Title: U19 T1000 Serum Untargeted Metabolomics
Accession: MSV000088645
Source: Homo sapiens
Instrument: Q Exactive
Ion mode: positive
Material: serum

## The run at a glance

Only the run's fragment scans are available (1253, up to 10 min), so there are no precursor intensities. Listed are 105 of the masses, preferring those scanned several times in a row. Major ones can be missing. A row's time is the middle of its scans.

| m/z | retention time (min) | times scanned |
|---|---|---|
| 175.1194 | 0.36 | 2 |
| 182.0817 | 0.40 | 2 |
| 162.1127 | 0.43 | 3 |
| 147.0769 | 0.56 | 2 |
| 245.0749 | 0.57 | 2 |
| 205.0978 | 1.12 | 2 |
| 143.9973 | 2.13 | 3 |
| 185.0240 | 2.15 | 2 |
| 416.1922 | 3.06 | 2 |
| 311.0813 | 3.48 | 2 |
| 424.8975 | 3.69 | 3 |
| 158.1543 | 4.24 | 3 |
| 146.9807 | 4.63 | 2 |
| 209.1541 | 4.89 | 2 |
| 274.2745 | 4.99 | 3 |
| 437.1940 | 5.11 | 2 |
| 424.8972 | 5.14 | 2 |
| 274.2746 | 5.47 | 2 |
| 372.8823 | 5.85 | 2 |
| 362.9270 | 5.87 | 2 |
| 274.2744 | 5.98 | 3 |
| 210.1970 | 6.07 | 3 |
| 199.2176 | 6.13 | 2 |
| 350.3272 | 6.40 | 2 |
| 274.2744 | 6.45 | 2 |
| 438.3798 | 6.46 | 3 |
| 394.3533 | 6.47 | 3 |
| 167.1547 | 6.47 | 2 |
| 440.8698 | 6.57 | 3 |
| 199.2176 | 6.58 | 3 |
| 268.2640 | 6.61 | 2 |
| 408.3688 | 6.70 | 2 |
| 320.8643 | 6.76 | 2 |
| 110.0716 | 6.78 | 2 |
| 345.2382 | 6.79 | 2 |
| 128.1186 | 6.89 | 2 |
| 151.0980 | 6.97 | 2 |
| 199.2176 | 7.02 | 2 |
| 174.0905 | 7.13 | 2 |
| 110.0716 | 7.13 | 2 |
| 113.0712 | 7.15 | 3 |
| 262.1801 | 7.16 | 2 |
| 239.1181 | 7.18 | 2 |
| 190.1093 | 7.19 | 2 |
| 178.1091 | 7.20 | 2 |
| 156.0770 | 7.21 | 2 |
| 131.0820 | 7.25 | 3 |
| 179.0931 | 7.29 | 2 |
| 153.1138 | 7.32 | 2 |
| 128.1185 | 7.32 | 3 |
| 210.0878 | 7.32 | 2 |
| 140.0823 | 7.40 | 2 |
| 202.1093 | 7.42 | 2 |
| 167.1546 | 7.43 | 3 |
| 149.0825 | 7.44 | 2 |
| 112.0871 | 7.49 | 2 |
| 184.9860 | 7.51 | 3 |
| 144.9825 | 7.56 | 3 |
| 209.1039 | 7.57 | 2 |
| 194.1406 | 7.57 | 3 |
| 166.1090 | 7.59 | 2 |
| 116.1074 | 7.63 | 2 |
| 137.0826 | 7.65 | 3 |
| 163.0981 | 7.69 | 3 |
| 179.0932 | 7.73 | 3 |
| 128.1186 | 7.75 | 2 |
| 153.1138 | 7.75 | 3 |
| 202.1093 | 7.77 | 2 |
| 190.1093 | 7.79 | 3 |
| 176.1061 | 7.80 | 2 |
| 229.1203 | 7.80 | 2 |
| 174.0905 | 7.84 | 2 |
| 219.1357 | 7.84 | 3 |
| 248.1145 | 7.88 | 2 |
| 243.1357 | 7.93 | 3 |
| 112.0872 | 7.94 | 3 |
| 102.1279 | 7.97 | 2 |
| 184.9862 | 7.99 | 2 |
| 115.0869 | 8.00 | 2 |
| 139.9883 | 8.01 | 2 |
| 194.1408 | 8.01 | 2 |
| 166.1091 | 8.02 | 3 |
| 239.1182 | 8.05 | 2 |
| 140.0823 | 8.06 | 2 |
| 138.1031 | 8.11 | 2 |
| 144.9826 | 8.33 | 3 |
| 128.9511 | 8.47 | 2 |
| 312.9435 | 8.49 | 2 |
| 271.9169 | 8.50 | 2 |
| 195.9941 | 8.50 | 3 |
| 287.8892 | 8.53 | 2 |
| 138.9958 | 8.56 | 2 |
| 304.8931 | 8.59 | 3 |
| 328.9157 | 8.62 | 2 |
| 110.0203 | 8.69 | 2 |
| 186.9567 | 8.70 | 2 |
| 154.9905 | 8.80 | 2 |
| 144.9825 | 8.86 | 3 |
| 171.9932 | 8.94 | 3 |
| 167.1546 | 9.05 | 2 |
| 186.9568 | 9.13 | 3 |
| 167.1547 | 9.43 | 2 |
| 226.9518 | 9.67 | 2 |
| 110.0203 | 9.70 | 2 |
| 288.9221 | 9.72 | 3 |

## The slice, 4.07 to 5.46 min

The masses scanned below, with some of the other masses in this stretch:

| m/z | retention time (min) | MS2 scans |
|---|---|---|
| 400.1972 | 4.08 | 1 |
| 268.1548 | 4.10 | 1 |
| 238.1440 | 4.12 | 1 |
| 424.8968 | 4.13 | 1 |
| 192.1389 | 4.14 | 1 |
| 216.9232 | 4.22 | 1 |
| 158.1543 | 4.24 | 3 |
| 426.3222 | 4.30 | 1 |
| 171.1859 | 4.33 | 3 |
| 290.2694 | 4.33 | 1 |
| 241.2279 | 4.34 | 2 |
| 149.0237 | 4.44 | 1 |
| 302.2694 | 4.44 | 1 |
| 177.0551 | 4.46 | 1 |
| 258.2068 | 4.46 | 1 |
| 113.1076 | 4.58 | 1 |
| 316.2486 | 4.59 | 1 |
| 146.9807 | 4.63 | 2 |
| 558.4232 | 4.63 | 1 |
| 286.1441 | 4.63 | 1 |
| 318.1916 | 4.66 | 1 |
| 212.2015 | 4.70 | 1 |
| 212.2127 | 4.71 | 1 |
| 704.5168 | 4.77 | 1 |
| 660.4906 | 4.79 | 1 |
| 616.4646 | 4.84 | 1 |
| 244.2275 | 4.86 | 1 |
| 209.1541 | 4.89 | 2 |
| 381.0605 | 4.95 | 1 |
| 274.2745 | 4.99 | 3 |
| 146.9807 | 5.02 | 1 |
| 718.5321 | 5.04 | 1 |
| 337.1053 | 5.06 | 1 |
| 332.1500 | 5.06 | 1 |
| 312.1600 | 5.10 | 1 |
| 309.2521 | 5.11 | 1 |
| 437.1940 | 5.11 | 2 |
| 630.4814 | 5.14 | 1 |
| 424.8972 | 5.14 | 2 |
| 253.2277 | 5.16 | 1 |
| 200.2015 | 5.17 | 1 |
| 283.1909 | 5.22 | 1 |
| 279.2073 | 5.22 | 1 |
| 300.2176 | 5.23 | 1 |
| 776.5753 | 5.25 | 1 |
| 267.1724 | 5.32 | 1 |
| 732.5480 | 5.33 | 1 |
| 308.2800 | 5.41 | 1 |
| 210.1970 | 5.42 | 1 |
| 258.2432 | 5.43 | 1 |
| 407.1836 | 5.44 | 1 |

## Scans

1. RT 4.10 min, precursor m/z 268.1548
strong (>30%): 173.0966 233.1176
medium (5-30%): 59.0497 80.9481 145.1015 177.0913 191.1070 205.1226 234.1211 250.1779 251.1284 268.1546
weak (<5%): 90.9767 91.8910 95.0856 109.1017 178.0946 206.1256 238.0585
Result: Likely formula C14H18O4 ([M+NH4]+, ion C14H22NO4+). (p = 0.98).
Ranked candidates for C14H18O4 [M+NH4]+:
COC(=O)C(C)c1ccc(CC(C)C(=O)O)cc1 (in silico) 17%
other 83%
Peak formulas, by exact mass:
59.0497: C3H7O+
145.1015: C11H13+ (loss of C3H9NO4)
173.0966: C12H13O+
177.0913: C11H13O2+ (loss of C3H9NO2)
191.1070: C12H15O2+ (loss of C2H7NO2)
205.1226: C13H17O2+ (loss of CH5NO2)
233.1176: C14H17O3+ (loss of H2O + NH3)
251.1284: C14H19O4+ (loss of NH3)
268.1546: C14H22NO4+ (precursor)

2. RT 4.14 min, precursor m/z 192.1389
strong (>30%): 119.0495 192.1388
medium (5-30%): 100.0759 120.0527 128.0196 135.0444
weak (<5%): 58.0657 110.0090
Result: Composition C12H18NO+; not identified further. (p = 1.00). Likely class: Benzene and substituted derivatives.
Peak formulas, by exact mass:
100.0759: C5H10NO+ (loss of C7H8)
119.0495: C8H7O+ (loss of C4H11N)
192.1388: C12H18NO+ (precursor)

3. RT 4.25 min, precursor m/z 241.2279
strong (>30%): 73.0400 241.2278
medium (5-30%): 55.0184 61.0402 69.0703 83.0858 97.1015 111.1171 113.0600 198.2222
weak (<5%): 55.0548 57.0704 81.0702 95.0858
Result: Likely formula C14H28N2O ([M+H]+, ion C14H29N2O+). (p = 0.71).
Peak formulas, by exact mass:
55.0184: C3H3O+ (loss of C11H26N2)
55.0548: C4H7+ (loss of C10H22N2O)
57.0704: C4H9+ (loss of C10H20N2O)
69.0703: C5H9+ (loss of C9H20N2O)
73.0400: C2H5N2O+ (loss of C12H24)
83.0858: C6H11+ (loss of C8H18N2O)
95.0858: C7H11+ (loss of C7H18N2O)
97.1015: C7H13+ (loss of C7H16N2O)
111.1171: C8H15+ (loss of C6H14N2O)
198.2222: C13H28N+ (loss of HNCO)
241.2278: C14H29N2O+ (precursor)

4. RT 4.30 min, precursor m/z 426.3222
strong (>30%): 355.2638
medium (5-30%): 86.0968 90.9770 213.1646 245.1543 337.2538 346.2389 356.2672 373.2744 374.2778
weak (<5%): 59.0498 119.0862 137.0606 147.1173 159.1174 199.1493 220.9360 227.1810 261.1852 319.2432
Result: Composition C24H44NO5+; not identified further. (p = 1.00). Likely class: Steroids and steroid derivatives.
Peak formulas, by exact mass:
213.1646: C16H21+
337.2538: C24H33O+
346.2389: C21H32NO3+
355.2638: C24H35O2+
373.2744: C24H37O3+ (loss of 2 H2O + NH3)

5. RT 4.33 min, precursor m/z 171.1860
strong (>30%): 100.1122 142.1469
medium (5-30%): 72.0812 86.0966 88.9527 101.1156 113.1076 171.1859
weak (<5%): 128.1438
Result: Likely formula C10H22N2 ([M+H]+, ion C10H23N2+). (p = 0.88).
Ranked candidates for C10H22N2 [M+H]+:
N,N,N',N'-tetraethylethene-1,2-diamine, CCN(C=CN(CC)CC)CC 17%
other 83%
Peak formulas, by exact mass:
72.0812: C4H10N+ (loss of C6H13N)
86.0966: C5H12N+ (loss of C5H11N)
100.1122: C6H14N+ (loss of C4H9N)
113.1076: C6H13N2+ (loss of C4H10)
128.1438: C8H18N+ (loss of C2H5N)
171.1859: C10H23N2+ (precursor)

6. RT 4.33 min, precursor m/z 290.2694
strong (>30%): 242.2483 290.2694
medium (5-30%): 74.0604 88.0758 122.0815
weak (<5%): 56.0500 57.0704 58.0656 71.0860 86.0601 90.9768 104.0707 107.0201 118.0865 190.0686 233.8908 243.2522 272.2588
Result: Composition C16H36NO3+; not identified further. (p = 0.99). Likely class: Organonitrogen compounds.
Peak formulas, by exact mass:
56.0500: C3H6N+
57.0704: C4H9+
58.0656: C3H8N+
71.0860: C5H11+
74.0604: C3H8NO+
86.0601: C4H8NO+
88.0758: C4H10NO+
118.0865: C5H12NO2+ (loss of C11H24O)
122.0815: C4H12NO3+ (loss of C12H24)
242.2483: C15H32NO+ (loss of CH4O2)
290.2694: C16H36NO3+ (precursor)

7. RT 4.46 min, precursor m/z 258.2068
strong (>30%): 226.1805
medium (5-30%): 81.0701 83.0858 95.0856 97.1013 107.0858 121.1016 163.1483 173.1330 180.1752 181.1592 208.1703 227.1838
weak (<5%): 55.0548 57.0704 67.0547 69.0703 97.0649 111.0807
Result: Composition C14H28NO3+; not identified further. (p = 1.00). Likely class: Fatty Acyls.
Peak formulas, by exact mass:
67.0547: C5H7+ (loss of C9H21NO3)
69.0703: C5H9+ (loss of C9H19NO3)
81.0701: C6H9+ (loss of C8H19NO3)
83.0858: C6H11+ (loss of C8H17NO3)
95.0856: C7H11+ (loss of C7H17NO3)
97.0649: C6H9O+ (loss of C8H19NO2)
97.1013: C7H13+ (loss of C7H15NO3)
107.0858: C8H11+
121.1016: C9H13+
163.1483: C12H19+
173.1330: C13H17+
180.1752: C12H22N+ (loss of C2H6O3)
181.1592: C12H21O+ (loss of C2H7NO2)
208.1703: C13H22NO+
226.1805: C13H24NO2+ (loss of CH4O)

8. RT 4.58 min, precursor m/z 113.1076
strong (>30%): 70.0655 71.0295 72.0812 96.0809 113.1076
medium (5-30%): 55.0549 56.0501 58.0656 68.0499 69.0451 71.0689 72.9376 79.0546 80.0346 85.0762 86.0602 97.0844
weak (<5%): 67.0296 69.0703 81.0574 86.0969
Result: Composition C6H13N2+; not identified further. (p = 1.00).
Peak formulas, by exact mass:
55.0549: C4H7+ (loss of C2H6N2)
56.0501: C3H6N+ (loss of C3H7N)
58.0656: C3H8N+ (loss of C3H5N)
68.0499: C4H6N+ (loss of C2H7N)
69.0451: C3H5N2+ (loss of C3H8)
70.0655: C4H8N+ (loss of C2H5N)
72.0812: C4H10N+ (loss of C2H3N)
85.0762: C4H9N2+ (loss of C2H4)
96.0809: C6H10N+ (loss of NH3)
113.1076: C6H13N2+ (precursor)

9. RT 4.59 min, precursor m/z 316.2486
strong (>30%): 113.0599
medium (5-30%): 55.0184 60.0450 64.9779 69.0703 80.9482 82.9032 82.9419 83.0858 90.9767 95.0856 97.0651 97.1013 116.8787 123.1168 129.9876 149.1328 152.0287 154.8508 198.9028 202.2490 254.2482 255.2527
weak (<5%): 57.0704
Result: Composition C17H34NO4+; not identified further. (p = 0.93).
Peak formulas, by exact mass:
55.0184: C3H3O+
57.0704: C4H9+
60.0450: C2H6NO+
69.0703: C5H9+
83.0858: C6H11+
95.0856: C7H11+
97.0651: C6H9O+
97.1013: C7H13+
113.0599: C6H9O2+
123.1168: C9H15+ (loss of C8H19NO4)
149.1328: C11H17+
254.2482: C16H32NO+ (loss of CH2O3)

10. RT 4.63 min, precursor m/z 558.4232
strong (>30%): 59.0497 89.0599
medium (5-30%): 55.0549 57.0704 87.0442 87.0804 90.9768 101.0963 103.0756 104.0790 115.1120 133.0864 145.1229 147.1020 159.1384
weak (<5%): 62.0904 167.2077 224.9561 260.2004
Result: Likely formula C27H56O10 ([M+NH4]+, ion C27H60NO10+). (p = 0.96). Likely class: Organooxygen compounds.
Peak formulas, by exact mass:
55.0549: C4H7+
57.0704: C4H9+
59.0497: C3H7O+
87.0442: C4H7O2+
87.0804: C5H11O+
89.0599: C4H9O2+
101.0963: C6H13O+
103.0756: C5H11O2+
115.1120: C7H15O+
133.0864: C6H13O3+
145.1229: C8H17O2+
147.1020: C7H15O3+
159.1384: C9H19O2+

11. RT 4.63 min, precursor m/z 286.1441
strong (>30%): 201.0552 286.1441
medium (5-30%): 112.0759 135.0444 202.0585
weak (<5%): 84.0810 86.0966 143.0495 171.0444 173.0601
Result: Piperine, C17H19NO3, [M+H]+, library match (level 2). SMILES O=C(C=CC=Cc1ccc2c(c1)OCO2)N1CCCCC1.
Peak formulas, by exact mass:
84.0810: C5H10N+ tetrahydropyridinium (piperidine type)
86.0966: C5H12N+
112.0759: C6H10NO+ (loss of C11H10O2)
135.0444: C8H7O2+ (loss of C9H13NO)
143.0495: C10H7O+ (loss of C7H13NO2)
171.0444: C11H7O2+ (loss of C6H13NO)
173.0601: C11H9O2+ (loss of C6H11NO)
201.0552: C12H9O3+ (loss of C5H11N)
286.1441: C17H20NO3+ (precursor)

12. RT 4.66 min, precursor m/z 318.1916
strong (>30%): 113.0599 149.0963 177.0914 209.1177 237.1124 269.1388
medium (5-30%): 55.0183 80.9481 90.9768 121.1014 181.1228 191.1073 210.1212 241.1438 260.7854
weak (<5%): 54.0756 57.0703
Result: Likely formula C15H24O6 ([M+NH4]+, ion C15H28NO6+). (p = 0.96).
Peak formulas, by exact mass:
55.0183: C3H3O+
57.0703: C4H9+
113.0599: C6H9O2+
121.1014: C9H13+ (loss of C6H15NO6)
149.0963: C10H13O+
181.1228: C11H17O2+ (loss of C4H11NO4)
191.1073: C12H15O2+
209.1177: C12H17O3+
237.1124: C13H17O4+
241.1438: C13H21O4+ (loss of C2H7NO2)
269.1388: C14H21O5+

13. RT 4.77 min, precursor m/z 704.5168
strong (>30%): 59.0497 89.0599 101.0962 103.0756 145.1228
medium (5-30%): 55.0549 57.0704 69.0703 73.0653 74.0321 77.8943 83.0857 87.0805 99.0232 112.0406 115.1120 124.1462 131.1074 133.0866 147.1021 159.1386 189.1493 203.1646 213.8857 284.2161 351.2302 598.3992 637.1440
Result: Likely formula C34H70O13 ([M+NH4]+, ion C34H74NO13+). (p = 0.94). Likely class: Organooxygen compounds.
Peak formulas, by exact mass:
55.0549: C4H7+
57.0704: C4H9+
59.0497: C3H7O+
69.0703: C5H9+
73.0653: C4H9O+
83.0857: C6H11+
87.0805: C5H11O+
89.0599: C4H9O2+
101.0962: C6H13O+
103.0756: C5H11O2+
115.1120: C7H15O+
131.1074: C7H15O2+
133.0866: C6H13O3+
145.1228: C8H17O2+
147.1021: C7H15O3+
159.1386: C9H19O2+
189.1493: C10H21O3+
203.1646: C11H23O3+

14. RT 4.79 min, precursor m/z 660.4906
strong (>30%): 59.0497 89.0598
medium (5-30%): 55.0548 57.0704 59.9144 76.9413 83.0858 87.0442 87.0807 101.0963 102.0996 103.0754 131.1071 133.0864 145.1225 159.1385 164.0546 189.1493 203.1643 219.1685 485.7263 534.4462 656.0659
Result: Likely formula C32H66O12 ([M+NH4]+, ion C32H70NO12+). (p = 0.97).
Peak formulas, by exact mass:
55.0548: C4H7+
57.0704: C4H9+
59.0497: C3H7O+
83.0858: C6H11+
87.0442: C4H7O2+
87.0807: C5H11O+
89.0598: C4H9O2+
101.0963: C6H13O+
103.0754: C5H11O2+
131.1071: C7H15O2+
133.0864: C6H13O3+
145.1225: C8H17O2+
159.1385: C9H19O2+
189.1493: C10H21O3+
203.1643: C11H23O3+

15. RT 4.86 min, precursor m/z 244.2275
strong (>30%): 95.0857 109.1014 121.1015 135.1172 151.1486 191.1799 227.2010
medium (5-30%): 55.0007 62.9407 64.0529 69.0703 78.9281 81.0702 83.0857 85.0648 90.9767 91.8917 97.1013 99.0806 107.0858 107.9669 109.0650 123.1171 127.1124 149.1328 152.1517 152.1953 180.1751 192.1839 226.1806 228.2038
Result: Composition C14H30NO2+; not identified further. (p = 1.00).
Peak formulas, by exact mass:
69.0703: C5H9+ (loss of C9H21NO2)
81.0702: C6H9+
83.0857: C6H11+ (loss of C8H19NO2)
85.0648: C5H9O+ (loss of C9H21NO)
95.0857: C7H11+
97.1013: C7H13+ (loss of C7H17NO2)
99.0806: C6H11O+ (loss of C8H19NO)
107.0858: C8H11+
109.0650: C7H9O+
109.1014: C8H13+
121.1015: C9H13+
123.1171: C9H15+
127.1124: C8H15O+ (loss of C6H15NO)
149.1328: C11H17+
151.1486: C11H19+
180.1751: C12H22N+
191.1799: C14H23+ (loss of 2 H2O + NH3)
227.2010: C14H27O2+ (loss of NH3)

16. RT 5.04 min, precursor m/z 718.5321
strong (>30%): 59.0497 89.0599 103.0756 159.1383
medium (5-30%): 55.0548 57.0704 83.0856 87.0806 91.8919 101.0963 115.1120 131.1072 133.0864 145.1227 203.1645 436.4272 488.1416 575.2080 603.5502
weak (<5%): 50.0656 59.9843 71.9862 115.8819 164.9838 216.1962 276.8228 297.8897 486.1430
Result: Likely formula C35H72O13 ([M+NH4]+, ion C35H76NO13+). (p = 0.93).
Peak formulas, by exact mass:
55.0548: C4H7+
57.0704: C4H9+
59.0497: C3H7O+
83.0856: C6H11+
87.0806: C5H11O+
89.0599: C4H9O2+
101.0963: C6H13O+
103.0756: C5H11O2+
115.1120: C7H15O+
131.1072: C7H15O2+
133.0864: C6H13O3+
145.1227: C8H17O2+
159.1383: C9H19O2+
203.1645: C11H23O3+
216.1962: C12H26NO2+

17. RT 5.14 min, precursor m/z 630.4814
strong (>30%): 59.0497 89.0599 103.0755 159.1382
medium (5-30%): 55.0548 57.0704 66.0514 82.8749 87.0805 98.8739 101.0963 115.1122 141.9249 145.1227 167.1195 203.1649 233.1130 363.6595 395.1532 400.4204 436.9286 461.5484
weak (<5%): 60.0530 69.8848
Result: Likely formula C31H64O11 ([M+NH4]+, ion C31H68NO11+). (p = 0.94). Likely class: Organooxygen compounds.
Peak formulas, by exact mass:
55.0548: C4H7+
57.0704: C4H9+
59.0497: C3H7O+
87.0805: C5H11O+
89.0599: C4H9O2+
101.0963: C6H13O+
103.0755: C5H11O2+
115.1122: C7H15O+
145.1227: C8H17O2+
159.1382: C9H19O2+
203.1649: C11H23O3+

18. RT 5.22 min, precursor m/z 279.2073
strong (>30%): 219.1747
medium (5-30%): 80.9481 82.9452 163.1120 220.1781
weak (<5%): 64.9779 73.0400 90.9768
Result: Likely formula C16H26N2O2 ([M+H]+, ion C16H27N2O2+). (p = 0.99). Likely class: Benzene and substituted derivatives.
Peak formulas, by exact mass:
163.1120: C11H15O+ (loss of C5H12N2O)
219.1747: C15H23O+ (loss of CH4N2O)

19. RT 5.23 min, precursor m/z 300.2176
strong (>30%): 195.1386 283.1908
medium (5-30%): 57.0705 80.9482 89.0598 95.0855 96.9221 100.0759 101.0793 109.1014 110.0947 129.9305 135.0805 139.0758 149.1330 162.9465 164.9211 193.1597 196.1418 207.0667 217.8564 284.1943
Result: Likely formula C16H26O4 ([M+NH4]+, ion C16H30NO4+). (p = 0.95).
Peak formulas, by exact mass:
57.0705: C4H9+
95.0855: C7H11+
109.1014: C8H13+ (loss of C8H17NO4)
135.0805: C9H11O+
139.0758: C8H11O2+ (loss of C8H19NO2)
149.1330: C11H17+ (loss of C5H13NO4)
193.1597: C13H21O+ (loss of C3H9NO3)
195.1386: C12H19O2+ (loss of C4H11NO2)
283.1908: C16H27O4+ (loss of NH3)

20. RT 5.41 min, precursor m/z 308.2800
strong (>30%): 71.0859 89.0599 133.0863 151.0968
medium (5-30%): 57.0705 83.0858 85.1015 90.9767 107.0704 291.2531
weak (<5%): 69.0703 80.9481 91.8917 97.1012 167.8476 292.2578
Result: Likely formula C16H34O4 ([M+NH4]+, ion C16H38NO4+). (p = 0.98). Likely class: Organooxygen compounds.
Ranked candidates for C16H34O4 [M+NH4]+:
2-[2-(2-decoxyethoxy)ethoxy]ethanol, CCCCCCCCCCOCCOCCOCCO 49%
2-[2-[2-(8-methylnonoxy)ethoxy]ethoxy]ethanol, CC(C)CCCCCCCOCCOCCOCCO 14%
2-[2-[2-(3-methylnonoxy)ethoxy]ethoxy]ethanol, CCCCCCC(C)CCOCCOCCOCCO 6%
2-[2-[2-(7-methylnonoxy)ethoxy]ethoxy]ethanol, CCC(C)CCCCCCOCCOCCOCCO 4%
other 27%
Peak formulas, by exact mass:
57.0705: C4H9+
69.0703: C5H9+
71.0859: C5H11+
83.0858: C6H11+
85.1015: C6H13+
107.0704: C4H11O3+
151.0968: C6H15O4+ (loss of C10H23N)
291.2531: C16H35O4+ (loss of NH3)

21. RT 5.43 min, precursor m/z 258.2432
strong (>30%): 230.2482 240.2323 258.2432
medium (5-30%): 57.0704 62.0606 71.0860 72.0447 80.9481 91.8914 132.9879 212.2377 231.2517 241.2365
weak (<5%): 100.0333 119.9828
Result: Likely formula C15H31NO2 ([M+H]+, ion C15H32NO2+). (p = 0.91). Likely class: Carboxylic acids and derivatives.
Ranked candidates for C15H31NO2 [M+H]+:
CCCCCCCCCCCCN(C=O)CCO (in silico) 20%
other 80%
Peak formulas, by exact mass:
57.0704: C4H9+
62.0606: C2H8NO+ (loss of C13H24O)
71.0860: C5H11+ (loss of C10H21NO2)
72.0447: C3H6NO+ (loss of C12H26O)
212.2377: C14H30N+ (loss of CH2O2)
230.2482: C14H32NO+ (loss of CO)
240.2323: C15H30NO+ (loss of H2O)
258.2432: C15H32NO2+ (precursor)

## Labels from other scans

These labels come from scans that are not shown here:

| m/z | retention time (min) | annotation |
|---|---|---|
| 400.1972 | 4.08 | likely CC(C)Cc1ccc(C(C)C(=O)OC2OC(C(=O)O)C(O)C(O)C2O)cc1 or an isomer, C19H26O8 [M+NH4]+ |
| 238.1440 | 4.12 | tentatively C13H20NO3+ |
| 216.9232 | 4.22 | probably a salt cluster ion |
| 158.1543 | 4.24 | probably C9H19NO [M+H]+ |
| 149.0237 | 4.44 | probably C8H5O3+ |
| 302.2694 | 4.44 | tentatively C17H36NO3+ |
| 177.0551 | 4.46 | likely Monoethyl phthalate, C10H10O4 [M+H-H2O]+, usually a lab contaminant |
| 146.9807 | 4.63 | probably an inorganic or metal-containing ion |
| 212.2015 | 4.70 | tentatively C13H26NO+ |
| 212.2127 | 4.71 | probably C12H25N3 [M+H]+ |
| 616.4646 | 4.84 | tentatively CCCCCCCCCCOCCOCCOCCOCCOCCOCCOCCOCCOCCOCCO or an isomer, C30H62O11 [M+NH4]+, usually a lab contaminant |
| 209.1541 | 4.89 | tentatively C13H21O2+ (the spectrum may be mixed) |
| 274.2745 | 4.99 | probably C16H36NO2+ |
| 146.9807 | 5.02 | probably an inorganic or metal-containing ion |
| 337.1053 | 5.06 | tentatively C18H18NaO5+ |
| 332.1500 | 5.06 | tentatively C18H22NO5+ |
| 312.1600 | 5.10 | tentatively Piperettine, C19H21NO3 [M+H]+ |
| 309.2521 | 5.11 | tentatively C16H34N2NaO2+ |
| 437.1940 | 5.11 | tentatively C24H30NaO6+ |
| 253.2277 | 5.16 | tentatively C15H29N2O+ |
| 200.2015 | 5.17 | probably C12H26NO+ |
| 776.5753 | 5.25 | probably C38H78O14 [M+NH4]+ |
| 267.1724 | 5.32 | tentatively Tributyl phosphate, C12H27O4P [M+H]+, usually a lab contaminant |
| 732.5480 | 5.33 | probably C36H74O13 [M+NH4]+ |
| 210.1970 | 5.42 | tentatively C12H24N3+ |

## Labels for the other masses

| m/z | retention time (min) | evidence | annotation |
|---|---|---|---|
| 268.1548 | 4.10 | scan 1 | probably C14H18O4 [M+NH4]+ |
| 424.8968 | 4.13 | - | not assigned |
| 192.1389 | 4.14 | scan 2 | C12H18NO+ |
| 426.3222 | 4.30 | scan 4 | C24H44NO5+ |
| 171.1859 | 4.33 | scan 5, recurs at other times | probably C10H22N2 [M+H]+ (perhaps background, or a peak's tail) |
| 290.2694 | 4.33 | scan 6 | C16H36NO3+ |
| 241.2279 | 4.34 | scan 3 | probably C14H28N2O [M+H]+ |
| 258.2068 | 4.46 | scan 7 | C14H28NO3+ |
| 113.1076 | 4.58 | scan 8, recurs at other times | C6H13N2+ (perhaps background, or a peak's tail) |
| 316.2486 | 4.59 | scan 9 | C17H34NO4+ |
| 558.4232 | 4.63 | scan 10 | probably C27H56O10 [M+NH4]+ |
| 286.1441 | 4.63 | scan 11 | putatively Piperine, C17H19NO3 [M+H]+ |
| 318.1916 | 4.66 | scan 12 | probably C15H24O6 [M+NH4]+ |
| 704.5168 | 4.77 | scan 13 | probably C34H70O13 [M+NH4]+ |
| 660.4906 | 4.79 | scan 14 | probably C32H66O12 [M+NH4]+ |
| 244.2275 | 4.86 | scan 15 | C14H30NO2+ |
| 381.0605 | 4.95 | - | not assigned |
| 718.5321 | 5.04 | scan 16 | probably C35H72O13 [M+NH4]+ |
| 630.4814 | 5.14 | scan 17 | probably C31H64O11 [M+NH4]+ |
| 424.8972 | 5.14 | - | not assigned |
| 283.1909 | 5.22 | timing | probably [M+H]+ of the molecule that gives 300.2176 (C16H26O4) |
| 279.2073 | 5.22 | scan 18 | probably C16H26N2O2 [M+H]+ |
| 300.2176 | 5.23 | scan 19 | probably C16H26O4 [M+NH4]+ |
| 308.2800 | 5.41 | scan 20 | probably C16H34O4 [M+NH4]+ |
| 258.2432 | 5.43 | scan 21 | probably C15H31NO2 [M+H]+ |
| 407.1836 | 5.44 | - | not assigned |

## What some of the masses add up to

- At 5.23 min, 2 masses probably come from one molecule, C16H26O4: 300.2176 [M+NH4]+ and 283.1909 [M+H]+.